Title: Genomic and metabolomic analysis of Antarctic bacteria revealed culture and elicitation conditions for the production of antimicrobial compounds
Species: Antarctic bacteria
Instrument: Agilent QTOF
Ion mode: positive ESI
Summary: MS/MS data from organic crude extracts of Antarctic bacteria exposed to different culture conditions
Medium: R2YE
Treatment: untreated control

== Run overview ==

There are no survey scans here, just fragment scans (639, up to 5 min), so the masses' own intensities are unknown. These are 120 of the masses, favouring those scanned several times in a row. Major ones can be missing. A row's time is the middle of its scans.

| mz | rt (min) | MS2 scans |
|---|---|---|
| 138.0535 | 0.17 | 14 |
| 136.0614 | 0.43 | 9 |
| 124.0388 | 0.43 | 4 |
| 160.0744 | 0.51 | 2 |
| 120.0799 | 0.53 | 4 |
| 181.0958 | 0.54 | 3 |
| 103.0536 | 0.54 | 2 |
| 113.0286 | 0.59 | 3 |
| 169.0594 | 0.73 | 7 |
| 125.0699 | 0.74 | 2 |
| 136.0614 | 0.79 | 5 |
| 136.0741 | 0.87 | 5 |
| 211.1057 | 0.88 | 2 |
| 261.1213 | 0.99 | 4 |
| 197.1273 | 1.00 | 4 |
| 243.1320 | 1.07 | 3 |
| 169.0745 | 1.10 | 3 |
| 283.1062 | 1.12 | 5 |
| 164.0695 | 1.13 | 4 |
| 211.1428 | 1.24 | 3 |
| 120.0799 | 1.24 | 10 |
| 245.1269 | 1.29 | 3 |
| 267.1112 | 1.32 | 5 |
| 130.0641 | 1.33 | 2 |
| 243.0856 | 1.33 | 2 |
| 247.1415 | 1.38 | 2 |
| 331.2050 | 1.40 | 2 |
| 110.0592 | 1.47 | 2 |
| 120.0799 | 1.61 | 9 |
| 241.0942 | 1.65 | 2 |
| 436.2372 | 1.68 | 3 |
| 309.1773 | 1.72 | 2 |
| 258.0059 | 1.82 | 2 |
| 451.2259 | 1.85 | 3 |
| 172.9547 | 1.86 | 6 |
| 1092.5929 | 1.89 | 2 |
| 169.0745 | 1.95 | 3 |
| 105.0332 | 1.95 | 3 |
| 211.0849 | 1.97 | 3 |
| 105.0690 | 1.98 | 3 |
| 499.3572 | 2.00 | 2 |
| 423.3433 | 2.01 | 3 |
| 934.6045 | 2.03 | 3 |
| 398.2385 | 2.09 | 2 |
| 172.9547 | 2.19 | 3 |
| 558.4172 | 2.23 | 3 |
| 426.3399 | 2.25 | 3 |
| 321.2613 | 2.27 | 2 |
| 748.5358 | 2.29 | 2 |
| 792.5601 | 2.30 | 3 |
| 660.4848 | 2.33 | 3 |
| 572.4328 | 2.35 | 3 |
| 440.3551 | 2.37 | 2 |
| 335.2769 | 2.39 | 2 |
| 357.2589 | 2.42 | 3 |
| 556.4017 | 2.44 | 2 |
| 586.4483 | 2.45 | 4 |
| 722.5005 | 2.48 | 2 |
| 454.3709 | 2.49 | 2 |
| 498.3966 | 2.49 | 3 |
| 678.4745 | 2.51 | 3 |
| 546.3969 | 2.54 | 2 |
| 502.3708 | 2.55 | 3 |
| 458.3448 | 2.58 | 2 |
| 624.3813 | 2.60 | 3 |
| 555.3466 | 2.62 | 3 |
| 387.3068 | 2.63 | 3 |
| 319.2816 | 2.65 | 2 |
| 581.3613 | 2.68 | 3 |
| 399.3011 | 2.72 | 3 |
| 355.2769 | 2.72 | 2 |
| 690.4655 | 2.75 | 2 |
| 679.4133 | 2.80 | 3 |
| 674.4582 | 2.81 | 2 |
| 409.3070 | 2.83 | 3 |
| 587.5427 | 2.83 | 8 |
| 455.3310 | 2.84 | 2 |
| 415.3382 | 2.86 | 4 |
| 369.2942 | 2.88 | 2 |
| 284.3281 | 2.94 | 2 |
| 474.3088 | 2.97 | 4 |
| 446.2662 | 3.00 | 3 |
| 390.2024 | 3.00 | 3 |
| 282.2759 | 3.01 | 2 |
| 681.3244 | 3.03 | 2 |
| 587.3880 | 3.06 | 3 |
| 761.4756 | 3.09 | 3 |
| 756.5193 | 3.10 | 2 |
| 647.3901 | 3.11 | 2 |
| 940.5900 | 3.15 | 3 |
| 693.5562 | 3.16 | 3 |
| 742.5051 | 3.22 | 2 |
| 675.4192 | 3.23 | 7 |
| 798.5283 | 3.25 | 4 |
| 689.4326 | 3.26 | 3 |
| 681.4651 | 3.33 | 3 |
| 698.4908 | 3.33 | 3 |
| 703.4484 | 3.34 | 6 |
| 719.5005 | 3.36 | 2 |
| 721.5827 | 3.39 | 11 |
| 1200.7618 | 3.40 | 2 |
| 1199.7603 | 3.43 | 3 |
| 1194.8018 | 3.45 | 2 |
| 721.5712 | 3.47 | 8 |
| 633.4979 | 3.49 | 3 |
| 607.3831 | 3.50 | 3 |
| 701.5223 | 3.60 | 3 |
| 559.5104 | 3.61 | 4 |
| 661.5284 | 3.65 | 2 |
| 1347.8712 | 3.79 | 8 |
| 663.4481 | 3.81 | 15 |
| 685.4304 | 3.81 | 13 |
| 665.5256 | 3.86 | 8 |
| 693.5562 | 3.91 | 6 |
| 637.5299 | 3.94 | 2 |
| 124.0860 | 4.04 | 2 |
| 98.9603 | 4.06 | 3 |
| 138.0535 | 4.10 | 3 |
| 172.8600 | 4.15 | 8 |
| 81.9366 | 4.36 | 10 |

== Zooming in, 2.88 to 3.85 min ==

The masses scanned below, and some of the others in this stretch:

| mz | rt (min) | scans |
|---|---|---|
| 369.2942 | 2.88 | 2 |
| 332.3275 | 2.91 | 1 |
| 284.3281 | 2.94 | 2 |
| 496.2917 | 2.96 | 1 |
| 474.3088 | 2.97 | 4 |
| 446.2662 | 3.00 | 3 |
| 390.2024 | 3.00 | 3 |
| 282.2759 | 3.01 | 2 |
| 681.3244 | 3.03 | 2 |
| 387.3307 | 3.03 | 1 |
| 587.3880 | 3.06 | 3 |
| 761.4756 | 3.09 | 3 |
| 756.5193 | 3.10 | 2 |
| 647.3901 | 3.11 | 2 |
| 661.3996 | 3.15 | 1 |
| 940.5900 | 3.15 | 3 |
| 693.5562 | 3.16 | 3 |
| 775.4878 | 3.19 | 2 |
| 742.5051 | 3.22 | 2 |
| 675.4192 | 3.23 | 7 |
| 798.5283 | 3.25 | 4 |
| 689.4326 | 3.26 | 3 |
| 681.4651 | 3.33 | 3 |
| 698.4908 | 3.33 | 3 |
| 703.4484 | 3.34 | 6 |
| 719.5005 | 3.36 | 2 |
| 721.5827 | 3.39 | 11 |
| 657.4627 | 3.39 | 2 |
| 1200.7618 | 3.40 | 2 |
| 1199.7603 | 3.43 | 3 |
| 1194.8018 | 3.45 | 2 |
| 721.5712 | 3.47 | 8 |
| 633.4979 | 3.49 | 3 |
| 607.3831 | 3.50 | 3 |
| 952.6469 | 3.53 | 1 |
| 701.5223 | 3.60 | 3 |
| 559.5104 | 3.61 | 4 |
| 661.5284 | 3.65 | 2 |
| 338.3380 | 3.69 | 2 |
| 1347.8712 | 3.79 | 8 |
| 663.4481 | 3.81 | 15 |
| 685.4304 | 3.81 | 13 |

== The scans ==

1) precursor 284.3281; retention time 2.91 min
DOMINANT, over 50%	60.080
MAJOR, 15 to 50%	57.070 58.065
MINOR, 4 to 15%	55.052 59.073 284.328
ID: Level 3: related to the [M]+ ion of Trimethyltetradecylammonium, CCCCCCCCCCCCCC[N+](C)(C)C, with +C2H4 (+28.0313 Da). That gives C19H42N+. Reads as C2H4 more (chain two carbons longer, or two methyls). The scaffold is a hypothesis.
Peak formulas, by exact mass:
  55.052 C4H7+
  57.070 C4H9+
  58.065 C3H8N+
  60.080 C3H10N+
  284.328 precursor

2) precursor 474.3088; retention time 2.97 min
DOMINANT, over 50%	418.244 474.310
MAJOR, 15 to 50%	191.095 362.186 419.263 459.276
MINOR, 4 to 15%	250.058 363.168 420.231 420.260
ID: Tentative composition C28H45NO3P+. This scan alone may not settle the call.

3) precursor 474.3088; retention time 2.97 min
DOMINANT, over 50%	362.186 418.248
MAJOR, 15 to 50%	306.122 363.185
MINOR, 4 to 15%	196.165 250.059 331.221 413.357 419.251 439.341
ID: C28H45NO3P+; most likely C28H44NO3P as [M+H]+. No structure assigned. This scan alone may not settle the call.
Possible structures for C28H44NO3P [M+H]+ (probability):
  CC(C)(C)c1ccc(OP(N)(=O)Oc2ccc(C(C)(C)C)cc2C(C)(C)C)c(C(C)(C)C)c1 (in silico): 0.13
  not listed: 0.87
Peak formulas, by exact mass:
  250.059 C12H13NO3P+
  306.122 C16H21NO3P+
  362.186 C20H29NO3P+
  418.248 C24H37NO3P+ (loss of C4H8)

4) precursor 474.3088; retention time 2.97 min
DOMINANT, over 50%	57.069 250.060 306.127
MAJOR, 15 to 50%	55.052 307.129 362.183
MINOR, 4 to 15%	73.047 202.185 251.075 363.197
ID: C28H45NO3P+; most likely C28H44NO3P as [M+H]+. No structure assigned.
Possible structures for C28H44NO3P [M+H]+ (probability):
  CC(C)(C)c1ccc(OP(N)(=O)Oc2ccc(C(C)(C)C)cc2C(C)(C)C)c(C(C)(C)C)c1 (in silico): 0.18
  not listed: 0.82
Peak formulas, by exact mass:
  57.069 C4H9+
  250.060 C12H13NO3P+
  306.127 C16H21NO3P+

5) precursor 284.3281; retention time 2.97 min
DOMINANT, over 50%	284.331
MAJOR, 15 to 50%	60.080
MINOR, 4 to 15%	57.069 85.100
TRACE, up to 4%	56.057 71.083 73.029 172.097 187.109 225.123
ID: Composition C19H42N+; not identified further. This scan alone may not settle the call.
Peak formulas, by exact mass:
  57.069 C4H9+
  85.100 C6H13+
  284.331 precursor

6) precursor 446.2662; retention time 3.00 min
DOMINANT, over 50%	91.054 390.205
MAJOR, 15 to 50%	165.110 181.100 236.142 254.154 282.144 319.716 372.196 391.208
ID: Precursor loses C4H8 to 390.205. Low-mass fragments fit 91.054 C7H7+. Commonly read as 91.054 (benzyl or tropylium), though other structures fit. No formula scored well. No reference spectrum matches.

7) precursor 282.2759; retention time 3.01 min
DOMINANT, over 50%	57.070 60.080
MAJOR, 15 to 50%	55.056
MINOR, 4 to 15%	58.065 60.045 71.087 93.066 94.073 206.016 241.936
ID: A weak lead: FA 18:1 amide, C18H35NO, [M+H]+. This scan alone may not settle the call.
Peak formulas, by exact mass:
  55.056 C4H7+
  57.070 C4H9+
  58.065 C3H8N+
  60.045 C2H6NO+
  60.080 C3H10N+
  71.087 C5H11+

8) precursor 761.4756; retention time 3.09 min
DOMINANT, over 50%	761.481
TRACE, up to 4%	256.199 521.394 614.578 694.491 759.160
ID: Composition C41H70NaO11+; not identified further. This ion alone may not settle the call.

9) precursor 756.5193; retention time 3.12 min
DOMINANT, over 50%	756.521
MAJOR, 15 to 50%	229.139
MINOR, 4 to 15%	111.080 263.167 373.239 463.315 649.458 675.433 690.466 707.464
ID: Tentative composition C41H75NO9P+. This scan alone may not settle the call.
Peak formulas, by exact mass:
  111.080 C7H11O+
  463.315 C24H48O6P+
  649.458 C38H66O6P+
  675.433 C39H64O7P+
  690.466 C36H69NO9P+ (loss of C5H6)
  707.464 C40H68O8P+
  756.521 precursor

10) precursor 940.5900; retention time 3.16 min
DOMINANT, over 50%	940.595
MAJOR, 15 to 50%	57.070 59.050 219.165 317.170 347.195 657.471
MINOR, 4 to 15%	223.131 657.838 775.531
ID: Low-mass fragments fit 59.050 C3H7O+, 57.070 C4H9+. No formula scored well. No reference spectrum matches.

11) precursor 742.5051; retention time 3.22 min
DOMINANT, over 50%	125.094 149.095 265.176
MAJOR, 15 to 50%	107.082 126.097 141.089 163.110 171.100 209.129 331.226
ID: Tentative composition C40H72NO11+.
Peak formulas, by exact mass:
  141.089 C8H13O2+
  149.095 C10H13O+
  163.110 C11H15O+
  171.100 C9H15O3+
  331.226 C21H31O3+

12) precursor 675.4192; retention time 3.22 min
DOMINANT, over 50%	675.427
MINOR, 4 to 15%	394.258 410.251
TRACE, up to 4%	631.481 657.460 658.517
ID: Tentative composition C40H60NaO7+. This scan alone may not settle the call.

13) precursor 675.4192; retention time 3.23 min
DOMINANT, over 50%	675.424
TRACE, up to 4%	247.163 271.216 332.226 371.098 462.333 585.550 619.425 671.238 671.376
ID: Tentative composition C40H60NaO7+. This scan alone may not settle the call.

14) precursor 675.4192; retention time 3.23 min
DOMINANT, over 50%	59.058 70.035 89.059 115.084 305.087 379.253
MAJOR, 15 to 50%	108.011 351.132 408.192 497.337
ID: Tentative composition C40H60NaO7+. This scan alone may not settle the call.

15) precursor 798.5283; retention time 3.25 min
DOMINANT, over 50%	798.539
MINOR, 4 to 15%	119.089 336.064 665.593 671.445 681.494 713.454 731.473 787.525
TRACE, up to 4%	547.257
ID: Tentative composition C43H76NO12+. This scan alone may not settle the call.
Peak formulas, by exact mass:
  671.445 C40H63O8+
  681.494 C39H69O9+
  713.454 C42H65O9+
  731.473 C42H67O10+
  798.539 precursor

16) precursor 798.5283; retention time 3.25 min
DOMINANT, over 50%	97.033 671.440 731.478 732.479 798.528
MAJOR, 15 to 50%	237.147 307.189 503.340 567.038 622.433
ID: Tentative composition C43H76NO12+. This scan alone may not settle the call.
Peak formulas, by exact mass:
  237.147 C14H21O3+
  307.189 C18H27O4+
  622.433 C35H60NO8+
  671.440 C36H63O11+
  798.528 precursor

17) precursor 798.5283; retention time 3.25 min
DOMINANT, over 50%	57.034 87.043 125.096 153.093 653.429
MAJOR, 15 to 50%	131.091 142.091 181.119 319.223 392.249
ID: Tentative composition C43H76NO12+. This scan alone may not settle the call.
Peak formulas, by exact mass:
  57.034 C3H5O+
  87.043 C4H7O2+
  125.096 C8H13O+
  319.223 C20H31O3+
  653.429 C36H61O10+

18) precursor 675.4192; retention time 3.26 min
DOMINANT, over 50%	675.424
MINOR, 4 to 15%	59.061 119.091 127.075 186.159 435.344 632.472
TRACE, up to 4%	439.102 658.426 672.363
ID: Tentative composition C40H60NaO7+. This scan alone may not settle the call.

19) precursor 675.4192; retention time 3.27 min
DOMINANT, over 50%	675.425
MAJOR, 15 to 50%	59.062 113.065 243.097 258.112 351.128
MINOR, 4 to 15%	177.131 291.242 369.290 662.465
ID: Tentative composition C40H60NaO7+. This scan alone may not settle the call.

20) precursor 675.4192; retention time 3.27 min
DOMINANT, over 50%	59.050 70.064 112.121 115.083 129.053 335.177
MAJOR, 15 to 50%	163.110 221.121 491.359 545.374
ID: Low-mass fragments fit 70.064 C4H8N+, 59.050 C3H7O+. Commonly read as 70.064 (proline immonium), though other structures fit. No formula scored well. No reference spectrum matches.

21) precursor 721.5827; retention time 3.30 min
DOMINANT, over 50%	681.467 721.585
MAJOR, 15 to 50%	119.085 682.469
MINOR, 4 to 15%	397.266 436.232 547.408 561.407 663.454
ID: Tentative composition C51H77O2+. This scan alone may not settle the call.

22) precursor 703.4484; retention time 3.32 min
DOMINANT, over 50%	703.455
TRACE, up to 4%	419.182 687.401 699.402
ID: Tentative composition C42H64NaO7+. This scan alone may not settle the call.

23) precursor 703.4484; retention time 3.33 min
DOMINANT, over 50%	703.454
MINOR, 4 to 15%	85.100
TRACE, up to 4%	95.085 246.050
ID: C42H64NaO7+; most likely C42H64O7 as [M+Na]+. No structure assigned. This scan alone may not settle the call.
Possible structures for C42H64O7 [M+Na]+ (probability):
  CCCCCCCCCCCCCCCCCC(=O)OCC(O)C1OC(c2ccc(C)c(C)c2)OC2COC(c3ccc(C)c(C)c3)OC21: 0.35
  not listed: 0.65
Peak formulas, by exact mass:
  85.100 C6H13+
  95.085 C7H11+
  703.454 precursor

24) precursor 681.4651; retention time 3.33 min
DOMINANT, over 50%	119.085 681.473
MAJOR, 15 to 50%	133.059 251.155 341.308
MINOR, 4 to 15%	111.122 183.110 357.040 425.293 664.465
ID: Comes out with scan 23, and the two masses fit one molecule, C42H64O7, as [M+Na]+ there and [M+H]+ here. From this scan alone: Tentative composition C35H70O10P+.
Peak formulas, by exact mass:
  119.085 C9H11+
  681.473 precursor

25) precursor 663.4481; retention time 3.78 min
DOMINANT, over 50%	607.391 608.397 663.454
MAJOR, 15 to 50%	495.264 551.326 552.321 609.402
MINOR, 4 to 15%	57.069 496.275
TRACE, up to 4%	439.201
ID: [M+H]+ of C42H63O4P. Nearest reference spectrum Tris(2,4-di-tert-butylphenyl)phosphate, CC(C)(C)c1ccc(OP(=O)(Oc2ccc(C(C)(C)C)cc2C(C)(C)C)Oc2ccc(C(C)(C)C)cc2C(C)(C)C)c(C(C)(C)C)c1; the fit is partial, so an isomer is as likely.
Peak formulas, by exact mass:
  439.201 C26H32O4P+
  495.264 C30H40O4P+
  551.326 C34H48O4P+
  607.391 C38H56O4P+ (loss of C4H8)
  663.454 precursor

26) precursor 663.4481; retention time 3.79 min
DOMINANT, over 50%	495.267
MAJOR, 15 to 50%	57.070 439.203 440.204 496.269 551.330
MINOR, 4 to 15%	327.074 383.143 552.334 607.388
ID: C42H63O4P, [M+H]+: Tris(2,4-di-tert-butylphenyl)phosphate or an isomer (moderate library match). CC(C)(C)c1ccc(OP(=O)(Oc2ccc(C(C)(C)C)cc2C(C)(C)C)Oc2ccc(C(C)(C)C)cc2C(C)(C)C)c(C(C)(C)C)c1.
Peak formulas, by exact mass:
  327.074 C18H16O4P+
  383.143 C22H24O4P+
  439.203 C26H32O4P+
  495.267 C30H40O4P+
  551.330 C34H48O4P+
  607.388 C38H56O4P+ (loss of C4H8)

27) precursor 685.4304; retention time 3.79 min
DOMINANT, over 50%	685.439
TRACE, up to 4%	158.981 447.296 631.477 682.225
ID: Elutes with scan 25, and the two masses fit one molecule, C42H63O4P, as [M+H]+ there and [M+Na]+ here. The ion is then C42H63NaO4P+.
Peak formulas, by exact mass:
  158.981 C3H5NaO4P+
  685.439 precursor

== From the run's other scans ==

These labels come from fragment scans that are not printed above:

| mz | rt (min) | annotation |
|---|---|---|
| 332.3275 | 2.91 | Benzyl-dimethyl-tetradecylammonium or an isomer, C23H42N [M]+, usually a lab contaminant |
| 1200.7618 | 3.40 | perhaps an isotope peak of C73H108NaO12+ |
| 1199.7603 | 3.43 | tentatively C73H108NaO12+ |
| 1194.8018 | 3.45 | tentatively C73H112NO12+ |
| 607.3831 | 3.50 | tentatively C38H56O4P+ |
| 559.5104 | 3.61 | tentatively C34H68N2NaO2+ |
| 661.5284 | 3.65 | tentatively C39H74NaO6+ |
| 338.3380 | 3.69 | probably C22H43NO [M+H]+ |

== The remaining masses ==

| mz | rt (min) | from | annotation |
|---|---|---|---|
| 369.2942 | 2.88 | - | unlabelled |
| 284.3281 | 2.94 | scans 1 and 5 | C19H42N+ |
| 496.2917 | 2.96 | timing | probably [M+Na]+ of the molecule that gives 474.3088 (C28H44NO3P) |
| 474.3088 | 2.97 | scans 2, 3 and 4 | probably C28H44NO3P [M+H]+ |
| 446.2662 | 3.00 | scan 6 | unlabelled |
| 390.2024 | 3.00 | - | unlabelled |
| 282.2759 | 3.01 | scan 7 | tentatively FA 18:1 amide, C18H35NO [M+H]+, usually a lab contaminant |
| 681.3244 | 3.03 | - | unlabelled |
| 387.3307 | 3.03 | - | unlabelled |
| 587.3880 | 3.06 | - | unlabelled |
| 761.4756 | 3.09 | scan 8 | probably C41H70NaO11+ |
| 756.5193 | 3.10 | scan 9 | tentatively C41H75NO9P+ |
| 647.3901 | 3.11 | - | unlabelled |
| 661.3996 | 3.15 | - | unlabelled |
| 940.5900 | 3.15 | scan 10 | unlabelled |
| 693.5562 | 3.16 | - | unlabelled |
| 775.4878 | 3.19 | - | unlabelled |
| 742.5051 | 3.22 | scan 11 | tentatively C40H72NO11+ |
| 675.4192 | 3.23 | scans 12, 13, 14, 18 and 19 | tentatively C40H60NaO7+ |
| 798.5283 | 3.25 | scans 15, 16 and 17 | tentatively C43H76NO12+ |
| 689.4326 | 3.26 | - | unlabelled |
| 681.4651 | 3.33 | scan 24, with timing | tentatively C35H70O10P+, though it may just be [M+H]+ of the molecule that gives 703.4484 (C42H64O7) |
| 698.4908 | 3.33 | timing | probably [M+NH4]+ of the molecule that gives 703.4484 (C42H64O7) |
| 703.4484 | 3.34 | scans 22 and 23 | probably C42H64O7 [M+Na]+ |
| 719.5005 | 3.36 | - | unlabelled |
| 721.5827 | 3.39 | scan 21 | tentatively C51H77O2+ |
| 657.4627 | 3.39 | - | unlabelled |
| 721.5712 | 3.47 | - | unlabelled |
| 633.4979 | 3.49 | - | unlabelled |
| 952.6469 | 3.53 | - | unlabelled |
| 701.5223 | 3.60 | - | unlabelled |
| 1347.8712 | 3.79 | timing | probably [2M+Na]+ of the molecule that gives 663.4481 (tentatively Tris(2,4-di-tert-butylphenyl)phosphate or an isomer), usually a lab contaminant |
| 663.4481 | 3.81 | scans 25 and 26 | tentatively Tris(2,4-di-tert-butylphenyl)phosphate or an isomer, C42H63O4P [M+H]+, usually a lab contaminant |
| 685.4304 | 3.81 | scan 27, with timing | probably [M+Na]+ of the molecule that gives 663.4481 (tentatively Tris(2,4-di-tert-butylphenyl)phosphate or an isomer), usually a lab contaminant |

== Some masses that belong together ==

- At 2.97 min, 2 masses probably come from one molecule, C28H44NO3P: 474.3088 [M+H]+ and 496.2917 [M+Na]+.
- At 3.34 min, 2 masses probably come from one molecule, C42H64O7: 703.4484 [M+Na]+ and 698.4908 [M+NH4]+.
- At 3.81 min, 3 masses probably come from one molecule, tentatively Tris(2,4-di-tert-butylphenyl)phosphate or an isomer (C42H63O4P), usually a lab contaminant: 663.4481 [M+H]+, 685.4304 [M+Na]+ and 1347.8712 [2M+Na]+.